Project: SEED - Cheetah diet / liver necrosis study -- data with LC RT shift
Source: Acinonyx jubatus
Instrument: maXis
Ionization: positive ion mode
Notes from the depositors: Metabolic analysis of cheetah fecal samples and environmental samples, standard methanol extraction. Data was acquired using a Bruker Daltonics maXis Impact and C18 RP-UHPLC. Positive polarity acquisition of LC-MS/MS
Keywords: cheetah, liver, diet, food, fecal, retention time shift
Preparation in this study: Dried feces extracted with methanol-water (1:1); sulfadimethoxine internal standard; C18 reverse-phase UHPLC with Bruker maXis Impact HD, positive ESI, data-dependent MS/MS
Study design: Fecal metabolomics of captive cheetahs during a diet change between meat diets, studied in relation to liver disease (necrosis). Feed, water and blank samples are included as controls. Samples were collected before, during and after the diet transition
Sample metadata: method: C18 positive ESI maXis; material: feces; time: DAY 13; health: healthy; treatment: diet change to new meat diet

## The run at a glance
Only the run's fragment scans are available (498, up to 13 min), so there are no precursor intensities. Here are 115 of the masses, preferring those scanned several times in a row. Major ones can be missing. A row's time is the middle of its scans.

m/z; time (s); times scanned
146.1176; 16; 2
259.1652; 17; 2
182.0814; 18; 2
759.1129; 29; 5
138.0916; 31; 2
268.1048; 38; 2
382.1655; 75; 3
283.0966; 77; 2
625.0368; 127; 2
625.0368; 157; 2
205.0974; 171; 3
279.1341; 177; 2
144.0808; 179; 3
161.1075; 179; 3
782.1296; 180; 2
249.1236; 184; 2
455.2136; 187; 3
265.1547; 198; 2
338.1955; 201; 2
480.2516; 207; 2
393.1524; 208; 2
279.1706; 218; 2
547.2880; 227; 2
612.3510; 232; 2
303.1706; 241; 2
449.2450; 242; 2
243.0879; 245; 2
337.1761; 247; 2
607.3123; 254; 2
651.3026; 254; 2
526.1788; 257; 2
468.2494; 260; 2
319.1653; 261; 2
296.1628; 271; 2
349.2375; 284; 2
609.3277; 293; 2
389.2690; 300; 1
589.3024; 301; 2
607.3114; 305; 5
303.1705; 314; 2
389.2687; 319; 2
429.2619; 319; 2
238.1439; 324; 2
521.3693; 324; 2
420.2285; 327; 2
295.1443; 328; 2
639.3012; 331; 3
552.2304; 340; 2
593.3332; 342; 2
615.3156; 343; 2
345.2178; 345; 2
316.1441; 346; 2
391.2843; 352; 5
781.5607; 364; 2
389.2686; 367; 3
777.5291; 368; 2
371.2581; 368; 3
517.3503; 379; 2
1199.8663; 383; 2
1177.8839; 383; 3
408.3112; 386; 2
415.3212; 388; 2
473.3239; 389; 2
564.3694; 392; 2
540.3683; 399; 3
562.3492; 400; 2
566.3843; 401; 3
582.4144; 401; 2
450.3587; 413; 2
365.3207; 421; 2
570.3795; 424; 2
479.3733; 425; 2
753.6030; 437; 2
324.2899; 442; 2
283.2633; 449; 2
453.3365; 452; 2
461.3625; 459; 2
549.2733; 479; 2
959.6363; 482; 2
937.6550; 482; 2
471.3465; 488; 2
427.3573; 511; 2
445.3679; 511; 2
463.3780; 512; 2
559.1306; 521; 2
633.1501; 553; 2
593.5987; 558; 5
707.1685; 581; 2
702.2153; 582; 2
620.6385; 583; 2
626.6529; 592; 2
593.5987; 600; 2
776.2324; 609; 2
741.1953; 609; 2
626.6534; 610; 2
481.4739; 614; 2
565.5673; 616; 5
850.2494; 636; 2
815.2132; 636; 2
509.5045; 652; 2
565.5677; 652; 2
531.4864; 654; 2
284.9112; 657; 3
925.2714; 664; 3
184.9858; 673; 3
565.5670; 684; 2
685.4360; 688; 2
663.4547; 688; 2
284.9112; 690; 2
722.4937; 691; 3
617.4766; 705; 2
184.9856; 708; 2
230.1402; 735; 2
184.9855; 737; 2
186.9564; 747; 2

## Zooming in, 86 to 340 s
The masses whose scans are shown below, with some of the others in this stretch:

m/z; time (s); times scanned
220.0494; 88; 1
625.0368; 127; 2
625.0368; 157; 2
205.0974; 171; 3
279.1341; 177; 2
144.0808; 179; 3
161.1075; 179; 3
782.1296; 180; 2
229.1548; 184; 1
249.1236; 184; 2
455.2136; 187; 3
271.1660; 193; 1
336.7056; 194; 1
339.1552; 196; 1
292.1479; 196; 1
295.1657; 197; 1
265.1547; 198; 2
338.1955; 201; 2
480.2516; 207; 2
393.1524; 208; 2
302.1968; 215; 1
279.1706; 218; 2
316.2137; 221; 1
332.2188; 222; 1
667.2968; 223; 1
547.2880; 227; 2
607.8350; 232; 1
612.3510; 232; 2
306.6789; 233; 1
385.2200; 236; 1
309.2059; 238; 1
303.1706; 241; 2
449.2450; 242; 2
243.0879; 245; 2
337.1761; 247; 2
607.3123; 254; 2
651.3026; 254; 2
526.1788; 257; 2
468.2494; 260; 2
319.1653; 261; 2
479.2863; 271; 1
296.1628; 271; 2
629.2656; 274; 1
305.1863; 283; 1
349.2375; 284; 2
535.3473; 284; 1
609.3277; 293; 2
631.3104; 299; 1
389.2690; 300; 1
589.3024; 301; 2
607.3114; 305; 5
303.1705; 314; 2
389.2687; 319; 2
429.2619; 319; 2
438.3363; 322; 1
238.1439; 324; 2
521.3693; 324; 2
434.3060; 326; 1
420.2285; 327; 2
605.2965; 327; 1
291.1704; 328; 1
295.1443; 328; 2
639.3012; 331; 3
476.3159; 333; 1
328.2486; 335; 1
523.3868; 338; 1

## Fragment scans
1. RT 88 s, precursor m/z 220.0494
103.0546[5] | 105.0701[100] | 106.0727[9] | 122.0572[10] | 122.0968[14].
No annotation.

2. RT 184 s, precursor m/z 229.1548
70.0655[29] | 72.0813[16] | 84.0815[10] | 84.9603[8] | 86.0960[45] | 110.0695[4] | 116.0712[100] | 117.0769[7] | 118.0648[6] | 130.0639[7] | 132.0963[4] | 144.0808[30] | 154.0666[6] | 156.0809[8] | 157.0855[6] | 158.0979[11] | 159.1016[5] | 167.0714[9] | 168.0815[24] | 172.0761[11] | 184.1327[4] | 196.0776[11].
Likely formula C11H20N2O3 ([M+H]+, ion C11H21N2O3+).
Possible structures for C11H20N2O3 [M+H]+ (probability): 16% Leucylproline, CC(C)CC(N)C(=O)N1CCCC1C(=O)O; 9% H-Ile-Pro-OH, CCC(C)C(N)C(=O)N1CCCC1C(=O)O; 75% none of these
Fragment ions: m/z 70.0655 C4H8N+; m/z 72.0813 C4H10N+; m/z 84.0815 C5H10N+; m/z 86.0960 C5H12N+; m/z 116.0712 C5H10NO2+; m/z 118.0648 C8H8N+; m/z 144.0808 C10H10N+; m/z 157.0855 C8H13O3+ loss of C3H8N2; m/z 184.1327 C10H18NO2+ loss of CH3NO

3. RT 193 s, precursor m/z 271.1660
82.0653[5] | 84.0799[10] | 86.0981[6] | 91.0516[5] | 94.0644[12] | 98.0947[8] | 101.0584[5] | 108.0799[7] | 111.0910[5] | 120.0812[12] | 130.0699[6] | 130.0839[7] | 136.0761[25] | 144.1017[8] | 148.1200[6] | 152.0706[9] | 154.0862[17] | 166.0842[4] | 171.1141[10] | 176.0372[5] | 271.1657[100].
Likely formula C13H22N2O4 ([M+H]+, ion C13H23N2O4+).
Possible structures for C13H22N2O4 [M+H]+ (probability): 10% O=C(O)CCCCN=CCC=NCCCCC(=O)O (in silico); 90% none of these
Fragment ions: m/z 82.0653 C5H8N+; m/z 84.0799 C5H10N+; m/z 94.0644 C6H8N+; m/z 108.0799 C7H10N+; m/z 111.0910 C6H11N2+; m/z 120.0812 C8H10N+; m/z 136.0761 C8H10NO+; m/z 144.1017 C7H14NO2+; m/z 152.0706 C8H10NO2+; m/z 154.0862 C8H12NO2+; m/z 271.1657 C13H23N2O4+ precursor

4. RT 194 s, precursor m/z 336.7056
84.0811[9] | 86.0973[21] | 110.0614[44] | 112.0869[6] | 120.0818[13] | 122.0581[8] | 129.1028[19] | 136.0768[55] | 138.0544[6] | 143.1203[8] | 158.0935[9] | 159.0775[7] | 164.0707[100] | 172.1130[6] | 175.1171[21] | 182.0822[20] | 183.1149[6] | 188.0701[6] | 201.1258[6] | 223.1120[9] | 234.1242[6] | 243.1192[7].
Low-mass fragments fit 129.1028 C6H13N2O+, 112.0869 C5H10N3+, 84.0811 C5H10N+.

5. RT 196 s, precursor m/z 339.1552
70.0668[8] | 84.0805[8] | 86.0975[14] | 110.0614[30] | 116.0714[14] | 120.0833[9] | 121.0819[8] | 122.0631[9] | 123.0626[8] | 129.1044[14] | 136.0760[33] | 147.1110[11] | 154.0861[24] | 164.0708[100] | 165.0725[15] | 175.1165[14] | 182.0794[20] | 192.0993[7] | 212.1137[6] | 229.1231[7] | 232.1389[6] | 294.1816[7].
Likely formula C16H22N2O6 ([M+H]+, ion C16H23N2O6+).
Fragment ions: m/z 84.0805 C5H10N+; m/z 116.0714 C5H10NO2+; m/z 136.0760 C8H10NO+; m/z 154.0861 C8H12NO2+; m/z 164.0708 C9H10NO2+; m/z 212.1137 C7H18NO6+; m/z 229.1231 C15H17O2+

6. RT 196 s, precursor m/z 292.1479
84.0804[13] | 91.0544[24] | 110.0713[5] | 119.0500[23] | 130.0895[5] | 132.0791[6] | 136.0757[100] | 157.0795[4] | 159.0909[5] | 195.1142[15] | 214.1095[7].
Low-mass fragments fit 136.0757 C8H10NO+, 110.0713 C5H8N3+, 91.0544 C7H7+, 84.0804 C5H10N+. Tentative formulas, best first: C15H22N3OS+, score 0.14.

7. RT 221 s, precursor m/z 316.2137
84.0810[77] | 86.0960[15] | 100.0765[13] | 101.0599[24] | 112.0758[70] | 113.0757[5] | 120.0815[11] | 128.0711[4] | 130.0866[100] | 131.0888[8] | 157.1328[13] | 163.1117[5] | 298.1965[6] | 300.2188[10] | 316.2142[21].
Best ion formula, uncertain: C16H30NO5+.
Fragment ions: m/z 84.0810 C5H10N+; m/z 86.0960 C5H12N+; m/z 100.0765 C5H10NO+; m/z 101.0599 C5H9O2+; m/z 112.0758 C6H10NO+; m/z 120.0815 C8H10N+; m/z 128.0711 C6H10NO2+; m/z 130.0866 C6H12NO2+; m/z 163.1117 C11H15O+; m/z 316.2142 C16H30NO5+ precursor

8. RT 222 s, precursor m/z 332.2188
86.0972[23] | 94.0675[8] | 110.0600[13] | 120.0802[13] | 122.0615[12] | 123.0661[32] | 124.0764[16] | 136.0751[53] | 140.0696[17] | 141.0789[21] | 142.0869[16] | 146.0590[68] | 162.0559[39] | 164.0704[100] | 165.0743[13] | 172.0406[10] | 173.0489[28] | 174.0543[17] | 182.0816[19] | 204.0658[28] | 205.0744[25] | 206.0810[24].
Likely formula C15H29N3O5 ([M+H]+, ion C15H30N3O5+). This scan alone may not settle the call.
Possible structures for C15H29N3O5 [M+H]+ (probability): 8% Ile-Ser-Ile, CCC(C)C(N)C(=O)NC(CO)C(=O)NC(C(=O)O)C(C)CC; 4% Leu-Ser-Leu, CC(C)CC(N)C(=O)NC(CO)C(=O)NC(CC(C)C)C(=O)O; 3% Ile-Ser-Leu, CCC(C)C(N)C(=O)NC(CO)C(=O)NC(CC(C)C)C(=O)O; 3% Leu-Ser-Ile, CCC(C)C(NC(=O)C(CO)NC(=O)C(N)CC(C)C)C(=O)O; 82% none of these
Fragment ions: m/z 86.0972 C5H12N+; m/z 110.0600 C6H8NO+; m/z 120.0802 C8H10N+; m/z 123.0661 C4H11O4+; m/z 124.0764 C7H10NO+; m/z 136.0751 C8H10NO+; m/z 142.0869 C7H12NO2+; m/z 162.0559 C9H8NO2+; m/z 164.0704 C9H10NO2+; m/z 174.0543 C10H8NO2+; m/z 182.0816 C9H12NO3+

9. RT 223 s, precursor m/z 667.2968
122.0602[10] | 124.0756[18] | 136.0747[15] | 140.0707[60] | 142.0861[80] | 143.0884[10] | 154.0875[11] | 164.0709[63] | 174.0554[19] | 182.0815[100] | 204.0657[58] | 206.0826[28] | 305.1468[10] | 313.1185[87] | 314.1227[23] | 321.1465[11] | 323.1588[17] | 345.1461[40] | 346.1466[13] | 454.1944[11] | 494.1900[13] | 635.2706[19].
Likely formula C34H42N4O10 ([M+H]+, ion C34H43N4O10+). This scan alone may not settle the call.
Possible structures for C34H42N4O10 [M+H]+ (probability): 13% COC(=O)C1C(=O)c2c([nH]c(CC3NC(=O)C(C)=C3CCO)c2C)C1c1[nH]c(CC2NC(=O)C(C(O)CO)=C2C)c(C)c1CCC(=O)O (in silico); 87% none of these
Fragment ions: m/z 122.0602 C7H8NO+; m/z 124.0756 C7H10NO+; m/z 136.0747 C6H8N4+•; m/z 140.0707 C7H10NO2+; m/z 142.0861 C7H12NO2+; m/z 164.0709 C9H10NO2+; m/z 174.0554 C10H8NO2+; m/z 182.0815 C9H12NO3+; m/z 204.0657 C11H10NO3+; m/z 313.1185 C17H17N2O4+; m/z 321.1465 C19H19N3O2+•; m/z 345.1461 C18H21N2O5+; m/z 494.1900 C23H30N2O10+•; m/z 635.2706 C33H39N4O9+ loss of CH4O

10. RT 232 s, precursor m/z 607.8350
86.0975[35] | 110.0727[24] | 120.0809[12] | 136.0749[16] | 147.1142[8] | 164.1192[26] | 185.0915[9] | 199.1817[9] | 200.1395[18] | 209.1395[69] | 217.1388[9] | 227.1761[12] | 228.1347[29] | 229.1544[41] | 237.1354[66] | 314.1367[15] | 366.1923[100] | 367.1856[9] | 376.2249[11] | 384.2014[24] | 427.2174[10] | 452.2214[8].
Low-mass fragments fit 120.0809 C8H10N+.

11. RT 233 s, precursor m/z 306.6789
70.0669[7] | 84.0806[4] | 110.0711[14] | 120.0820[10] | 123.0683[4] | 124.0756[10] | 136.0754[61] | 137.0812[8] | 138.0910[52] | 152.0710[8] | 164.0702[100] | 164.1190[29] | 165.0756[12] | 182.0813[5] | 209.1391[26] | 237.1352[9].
Unassigned.

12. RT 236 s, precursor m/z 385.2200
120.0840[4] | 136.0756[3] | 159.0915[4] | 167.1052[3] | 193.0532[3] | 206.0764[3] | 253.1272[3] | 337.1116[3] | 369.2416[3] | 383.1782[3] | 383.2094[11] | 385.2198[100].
Low-mass fragments fit 159.0915 C10H11N2+, 136.0756 C8H10NO+.

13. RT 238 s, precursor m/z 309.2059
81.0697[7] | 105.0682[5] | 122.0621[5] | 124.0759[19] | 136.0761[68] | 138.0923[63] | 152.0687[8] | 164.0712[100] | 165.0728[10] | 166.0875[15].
Best ion formula, uncertain: C18H29O4+. This spectrum alone may not be enough to confirm it. Much of the strong signal is not assigned to this ion.

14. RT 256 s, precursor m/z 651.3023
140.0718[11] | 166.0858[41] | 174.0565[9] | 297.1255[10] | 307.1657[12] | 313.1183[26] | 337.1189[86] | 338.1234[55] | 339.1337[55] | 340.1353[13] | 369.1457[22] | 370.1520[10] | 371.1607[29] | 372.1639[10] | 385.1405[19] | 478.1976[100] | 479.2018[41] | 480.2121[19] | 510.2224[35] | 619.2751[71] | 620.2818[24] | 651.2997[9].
Likely formula C34H42N4O9 ([M+H]+, ion C34H43N4O9+).
Possible structures for C34H42N4O9 [M+H]+ (probability): 17% COC(=O)C1C(=O)c2c([nH]c(CC3NC(=O)C(C)=C3CCO)c2C)C1c1[nH]c(CC2NC(=O)C(CCO)=C2C)c(C)c1CCC(=O)O (in silico); 83% none of these
Fragment ions: m/z 166.0858 C9H12NO2+; m/z 307.1657 C16H23N2O4+; m/z 313.1183 C17H17N2O4+; m/z 337.1189 C19H17N2O4+; m/z 338.1234 C16H20NO7+; m/z 339.1337 C19H19N2O4+; m/z 369.1457 C20H21N2O5+; m/z 371.1607 C20H23N2O5+; m/z 385.1405 C20H21N2O6+; m/z 478.1976 C26H28N3O6+; m/z 480.2121 C26H30N3O6+; m/z 510.2224 C27H32N3O7+; m/z 619.2751 C33H39N4O8+ loss of CH4O; m/z 620.2818 C33H40N4O8+•; m/z 651.2997 C34H43N4O9+ precursor

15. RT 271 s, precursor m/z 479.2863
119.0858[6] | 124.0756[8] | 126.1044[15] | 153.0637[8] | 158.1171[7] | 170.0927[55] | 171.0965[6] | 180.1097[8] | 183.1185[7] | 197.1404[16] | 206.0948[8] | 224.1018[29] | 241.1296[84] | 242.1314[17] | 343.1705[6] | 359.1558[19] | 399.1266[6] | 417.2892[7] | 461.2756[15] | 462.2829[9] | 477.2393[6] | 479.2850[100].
Best ion formula, uncertain: C24H39N4O6+.
Fragment ions: m/z 119.0858 C9H11+; m/z 124.0756 C7H10NO+; m/z 158.1171 C8H16NO2+; m/z 170.0927 C7H12N3O2+; m/z 197.1404 C9H17N4O+; m/z 241.1296 C10H17N4O3+; m/z 461.2756 C24H37N4O5+ loss of H2O; m/z 462.2829 C24H38N4O5+•; m/z 479.2850 C24H39N4O6+ precursor

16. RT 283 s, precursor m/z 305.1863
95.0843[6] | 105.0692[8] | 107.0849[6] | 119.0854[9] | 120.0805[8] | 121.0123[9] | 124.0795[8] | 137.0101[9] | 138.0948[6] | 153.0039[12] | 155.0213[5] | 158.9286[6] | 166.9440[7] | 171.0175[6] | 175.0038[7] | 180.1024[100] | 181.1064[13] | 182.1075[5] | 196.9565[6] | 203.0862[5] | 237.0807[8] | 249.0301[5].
Tentatively methyl (2S)-2-(cyclohexylcarbamoylamino)-3-phenylpropanoate, COC(=O)C(Cc1ccccc1)NC(=O)NC1CCCCC1 (C17H24N2O3, [M+H]+). This scan alone may not settle the call.
Possible structures for C17H24N2O3 [M+H]+ (probability): 60% methyl (2S)-2-(cyclohexylcarbamoylamino)-3-phenylpropanoate, COC(=O)C(Cc1ccccc1)NC(=O)NC1CCCCC1; 40% none of these
Fragment ions: m/z 105.0692 C8H9+; m/z 107.0849 C8H11+; m/z 119.0854 C9H11+; m/z 120.0805 C8H10N+; m/z 180.1024 C10H14NO2+

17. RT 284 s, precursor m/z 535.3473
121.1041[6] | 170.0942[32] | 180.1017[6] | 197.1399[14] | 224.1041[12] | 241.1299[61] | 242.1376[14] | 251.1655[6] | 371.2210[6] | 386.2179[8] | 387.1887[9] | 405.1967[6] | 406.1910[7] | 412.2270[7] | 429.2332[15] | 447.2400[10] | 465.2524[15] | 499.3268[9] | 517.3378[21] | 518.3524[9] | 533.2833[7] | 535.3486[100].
Best ion formula, uncertain: C28H47N4O6+. This scan alone may not settle the call.
Fragment ions: m/z 180.1017 C10H14NO2+; m/z 197.1399 C9H17N4O+; m/z 224.1041 C12H16O4+•; m/z 241.1299 C10H17N4O3+; m/z 242.1376 C10H18N4O3+•; m/z 371.2210 C23H31O4+; m/z 386.2179 C17H30N4O6+•; m/z 499.3268 C28H43N4O4+ loss of 2 H2O; m/z 517.3378 C28H45N4O5+ loss of H2O; m/z 535.3486 C28H47N4O6+ precursor

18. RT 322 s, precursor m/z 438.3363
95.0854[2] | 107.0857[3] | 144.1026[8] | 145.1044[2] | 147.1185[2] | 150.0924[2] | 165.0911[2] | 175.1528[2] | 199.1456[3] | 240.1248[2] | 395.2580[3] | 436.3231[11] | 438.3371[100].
Tentative formulas, best first: C29H44NO2+, score 0.64. Under C29H44NO2+: fragments: 165.0911 C10H13O2+, 150.0924 C9H12NO+, 144.1026 C7H14NO2+, 107.0857 C8H11+, 95.0854 C7H11+.

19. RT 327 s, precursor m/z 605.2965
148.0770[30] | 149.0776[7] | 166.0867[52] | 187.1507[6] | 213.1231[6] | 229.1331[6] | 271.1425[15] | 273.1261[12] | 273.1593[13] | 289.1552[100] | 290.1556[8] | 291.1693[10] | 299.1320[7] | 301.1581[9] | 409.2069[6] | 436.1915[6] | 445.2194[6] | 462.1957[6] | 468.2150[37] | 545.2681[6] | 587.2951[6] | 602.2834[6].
Likely formula C33H40N4O7 ([M+H]+, ion C33H41N4O7+). Class: Tetrapyrroles and derivatives.
Fragment ions: m/z 166.0867 C9H12NO2+; m/z 213.1231 C10H17N2O3+; m/z 229.1331 C14H17N2O+; m/z 271.1425 C13H21NO5+•; m/z 273.1261 C18H15N3+•; m/z 273.1593 C16H21N2O2+; m/z 289.1552 C16H21N2O3+; m/z 291.1693 C16H23N2O3+; m/z 301.1581 C22H21O+; m/z 409.2069 C19H29N4O6+

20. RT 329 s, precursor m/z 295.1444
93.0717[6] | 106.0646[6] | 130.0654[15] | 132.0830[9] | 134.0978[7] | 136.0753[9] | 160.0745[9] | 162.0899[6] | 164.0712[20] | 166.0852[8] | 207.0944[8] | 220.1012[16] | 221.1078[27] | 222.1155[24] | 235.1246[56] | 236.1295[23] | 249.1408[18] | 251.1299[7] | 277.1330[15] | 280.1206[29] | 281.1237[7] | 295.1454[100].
Mass differences fit H2O to 277.1330. Low-mass fragments fit 130.0654 C9H8N+, 106.0646 C7H8N+.

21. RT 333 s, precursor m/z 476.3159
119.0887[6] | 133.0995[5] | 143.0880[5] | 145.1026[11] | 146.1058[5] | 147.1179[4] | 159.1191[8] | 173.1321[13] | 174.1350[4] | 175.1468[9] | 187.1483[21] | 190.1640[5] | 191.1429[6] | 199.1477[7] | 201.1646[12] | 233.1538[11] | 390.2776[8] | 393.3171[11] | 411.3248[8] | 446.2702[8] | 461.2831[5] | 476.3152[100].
Best ion formula, uncertain: C31H42NO3+.

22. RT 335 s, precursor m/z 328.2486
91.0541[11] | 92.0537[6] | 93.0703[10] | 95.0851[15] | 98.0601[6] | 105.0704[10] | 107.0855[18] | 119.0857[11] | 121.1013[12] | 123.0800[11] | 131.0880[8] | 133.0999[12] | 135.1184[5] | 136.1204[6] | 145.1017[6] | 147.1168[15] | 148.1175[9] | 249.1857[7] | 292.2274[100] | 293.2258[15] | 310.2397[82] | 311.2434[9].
A weak lead: NAE 16:2;O2, C18H33NO4, [M+H]+.
Fragment ions: m/z 91.0541 C7H7+; m/z 93.0703 C7H9+; m/z 95.0851 C7H11+; m/z 98.0601 C5H8NO+; m/z 105.0704 C8H9+; m/z 107.0855 C8H11+; m/z 119.0857 C9H11+; m/z 121.1013 C9H13+; m/z 123.0800 C8H11O+; m/z 145.1017 C11H13+; m/z 147.1168 C11H15+; m/z 249.1857 C16H25O2+; m/z 292.2274 C18H30NO2+ loss of 2 H2O

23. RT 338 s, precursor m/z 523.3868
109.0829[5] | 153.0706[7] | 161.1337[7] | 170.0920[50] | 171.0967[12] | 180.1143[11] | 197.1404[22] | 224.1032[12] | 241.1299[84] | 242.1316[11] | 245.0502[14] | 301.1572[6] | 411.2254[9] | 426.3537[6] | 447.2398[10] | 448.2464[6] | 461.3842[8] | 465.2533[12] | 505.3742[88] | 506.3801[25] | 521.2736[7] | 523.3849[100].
Likely formula C28H50N4O5 ([M+H]+, ion C28H51N4O5+).
Possible structures for C28H50N4O5 [M+H]+ (probability): 22% CCCCCCC(O)CCCCCCCCCCC(=O)NCCC(=O)NC(Cc1cncn1C)C(=O)O (in silico); 78% none of these
Fragment ions: m/z 153.0706 C12H9+; m/z 170.0920 C7H12N3O2+; m/z 180.1143 C11H16O2+•; m/z 197.1404 C9H17N4O+; m/z 224.1032 C10H14N3O3+; m/z 241.1299 C10H17N4O3+; m/z 461.3842 C27H49N4O2+ loss of CH2O3; m/z 505.3742 C28H49N4O4+ loss of H2O; m/z 523.3849 C28H51N4O5+ precursor

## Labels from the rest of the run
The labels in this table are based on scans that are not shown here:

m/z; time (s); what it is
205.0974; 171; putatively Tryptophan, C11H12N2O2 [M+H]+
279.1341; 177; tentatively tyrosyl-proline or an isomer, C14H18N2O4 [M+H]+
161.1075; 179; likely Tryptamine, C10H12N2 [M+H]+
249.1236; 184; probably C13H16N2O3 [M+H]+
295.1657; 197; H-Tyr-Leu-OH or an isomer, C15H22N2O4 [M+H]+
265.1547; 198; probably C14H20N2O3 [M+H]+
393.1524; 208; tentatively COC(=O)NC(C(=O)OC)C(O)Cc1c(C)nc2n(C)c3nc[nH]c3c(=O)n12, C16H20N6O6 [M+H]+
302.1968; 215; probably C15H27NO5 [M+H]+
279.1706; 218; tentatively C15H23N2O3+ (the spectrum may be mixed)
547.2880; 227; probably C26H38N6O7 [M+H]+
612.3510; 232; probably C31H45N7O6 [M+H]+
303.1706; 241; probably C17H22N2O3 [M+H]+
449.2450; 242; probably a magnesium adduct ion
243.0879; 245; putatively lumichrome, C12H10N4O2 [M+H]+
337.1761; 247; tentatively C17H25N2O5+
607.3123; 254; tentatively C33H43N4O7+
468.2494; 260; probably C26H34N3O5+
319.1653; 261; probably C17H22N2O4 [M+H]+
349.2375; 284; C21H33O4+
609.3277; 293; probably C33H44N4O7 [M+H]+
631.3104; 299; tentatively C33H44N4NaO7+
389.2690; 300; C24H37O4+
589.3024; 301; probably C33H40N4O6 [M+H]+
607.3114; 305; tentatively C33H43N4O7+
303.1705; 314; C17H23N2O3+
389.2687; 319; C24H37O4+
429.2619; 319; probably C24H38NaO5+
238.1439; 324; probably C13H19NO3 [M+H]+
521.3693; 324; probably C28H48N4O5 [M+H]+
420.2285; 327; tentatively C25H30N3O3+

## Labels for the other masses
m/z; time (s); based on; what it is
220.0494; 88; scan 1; not assigned
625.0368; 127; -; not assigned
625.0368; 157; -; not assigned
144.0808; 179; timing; probably [M+H-NH3]+ of the molecule that gives 161.1075 (likely Tryptamine)
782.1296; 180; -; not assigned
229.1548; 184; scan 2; probably C11H20N2O3 [M+H]+
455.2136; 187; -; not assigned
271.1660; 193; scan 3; probably C13H22N2O4 [M+H]+
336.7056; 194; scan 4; not assigned
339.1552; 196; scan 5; probably C16H22N2O6 [M+H]+
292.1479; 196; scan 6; not assigned
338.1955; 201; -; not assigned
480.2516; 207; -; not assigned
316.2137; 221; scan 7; tentatively C16H30NO5+
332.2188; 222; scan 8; probably C15H29N3O5 [M+H]+
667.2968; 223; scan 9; probably C34H42N4O10 [M+H]+
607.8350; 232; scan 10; not assigned
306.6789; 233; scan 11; not assigned
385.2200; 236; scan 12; not assigned
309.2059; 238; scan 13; tentatively C18H29O4+ (the spectrum may be mixed)
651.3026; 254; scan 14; probably C34H42N4O9 [M+H]+
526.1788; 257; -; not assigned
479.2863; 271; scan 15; tentatively C24H39N4O6+
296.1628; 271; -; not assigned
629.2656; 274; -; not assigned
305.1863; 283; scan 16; tentatively methyl (2S)-2-(cyclohexylcarbamoylamino)-3-phenylpropanoate, C17H24N2O3 [M+H]+
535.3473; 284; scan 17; tentatively C28H47N4O6+
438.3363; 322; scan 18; not assigned
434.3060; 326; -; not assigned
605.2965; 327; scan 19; probably C33H40N4O7 [M+H]+
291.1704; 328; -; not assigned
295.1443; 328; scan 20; not assigned
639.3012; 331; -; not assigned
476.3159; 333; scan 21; tentatively C31H42NO3+
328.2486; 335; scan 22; tentatively NAE 16:2;O2, C18H33NO4 [M+H]+
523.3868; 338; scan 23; probably C28H50N4O5 [M+H]+

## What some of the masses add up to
- At 179 s, 2 masses probably come from one molecule, likely Tryptamine (C10H12N2): 161.1075 [M+H]+ and 144.0808 [M+H-NH3]+.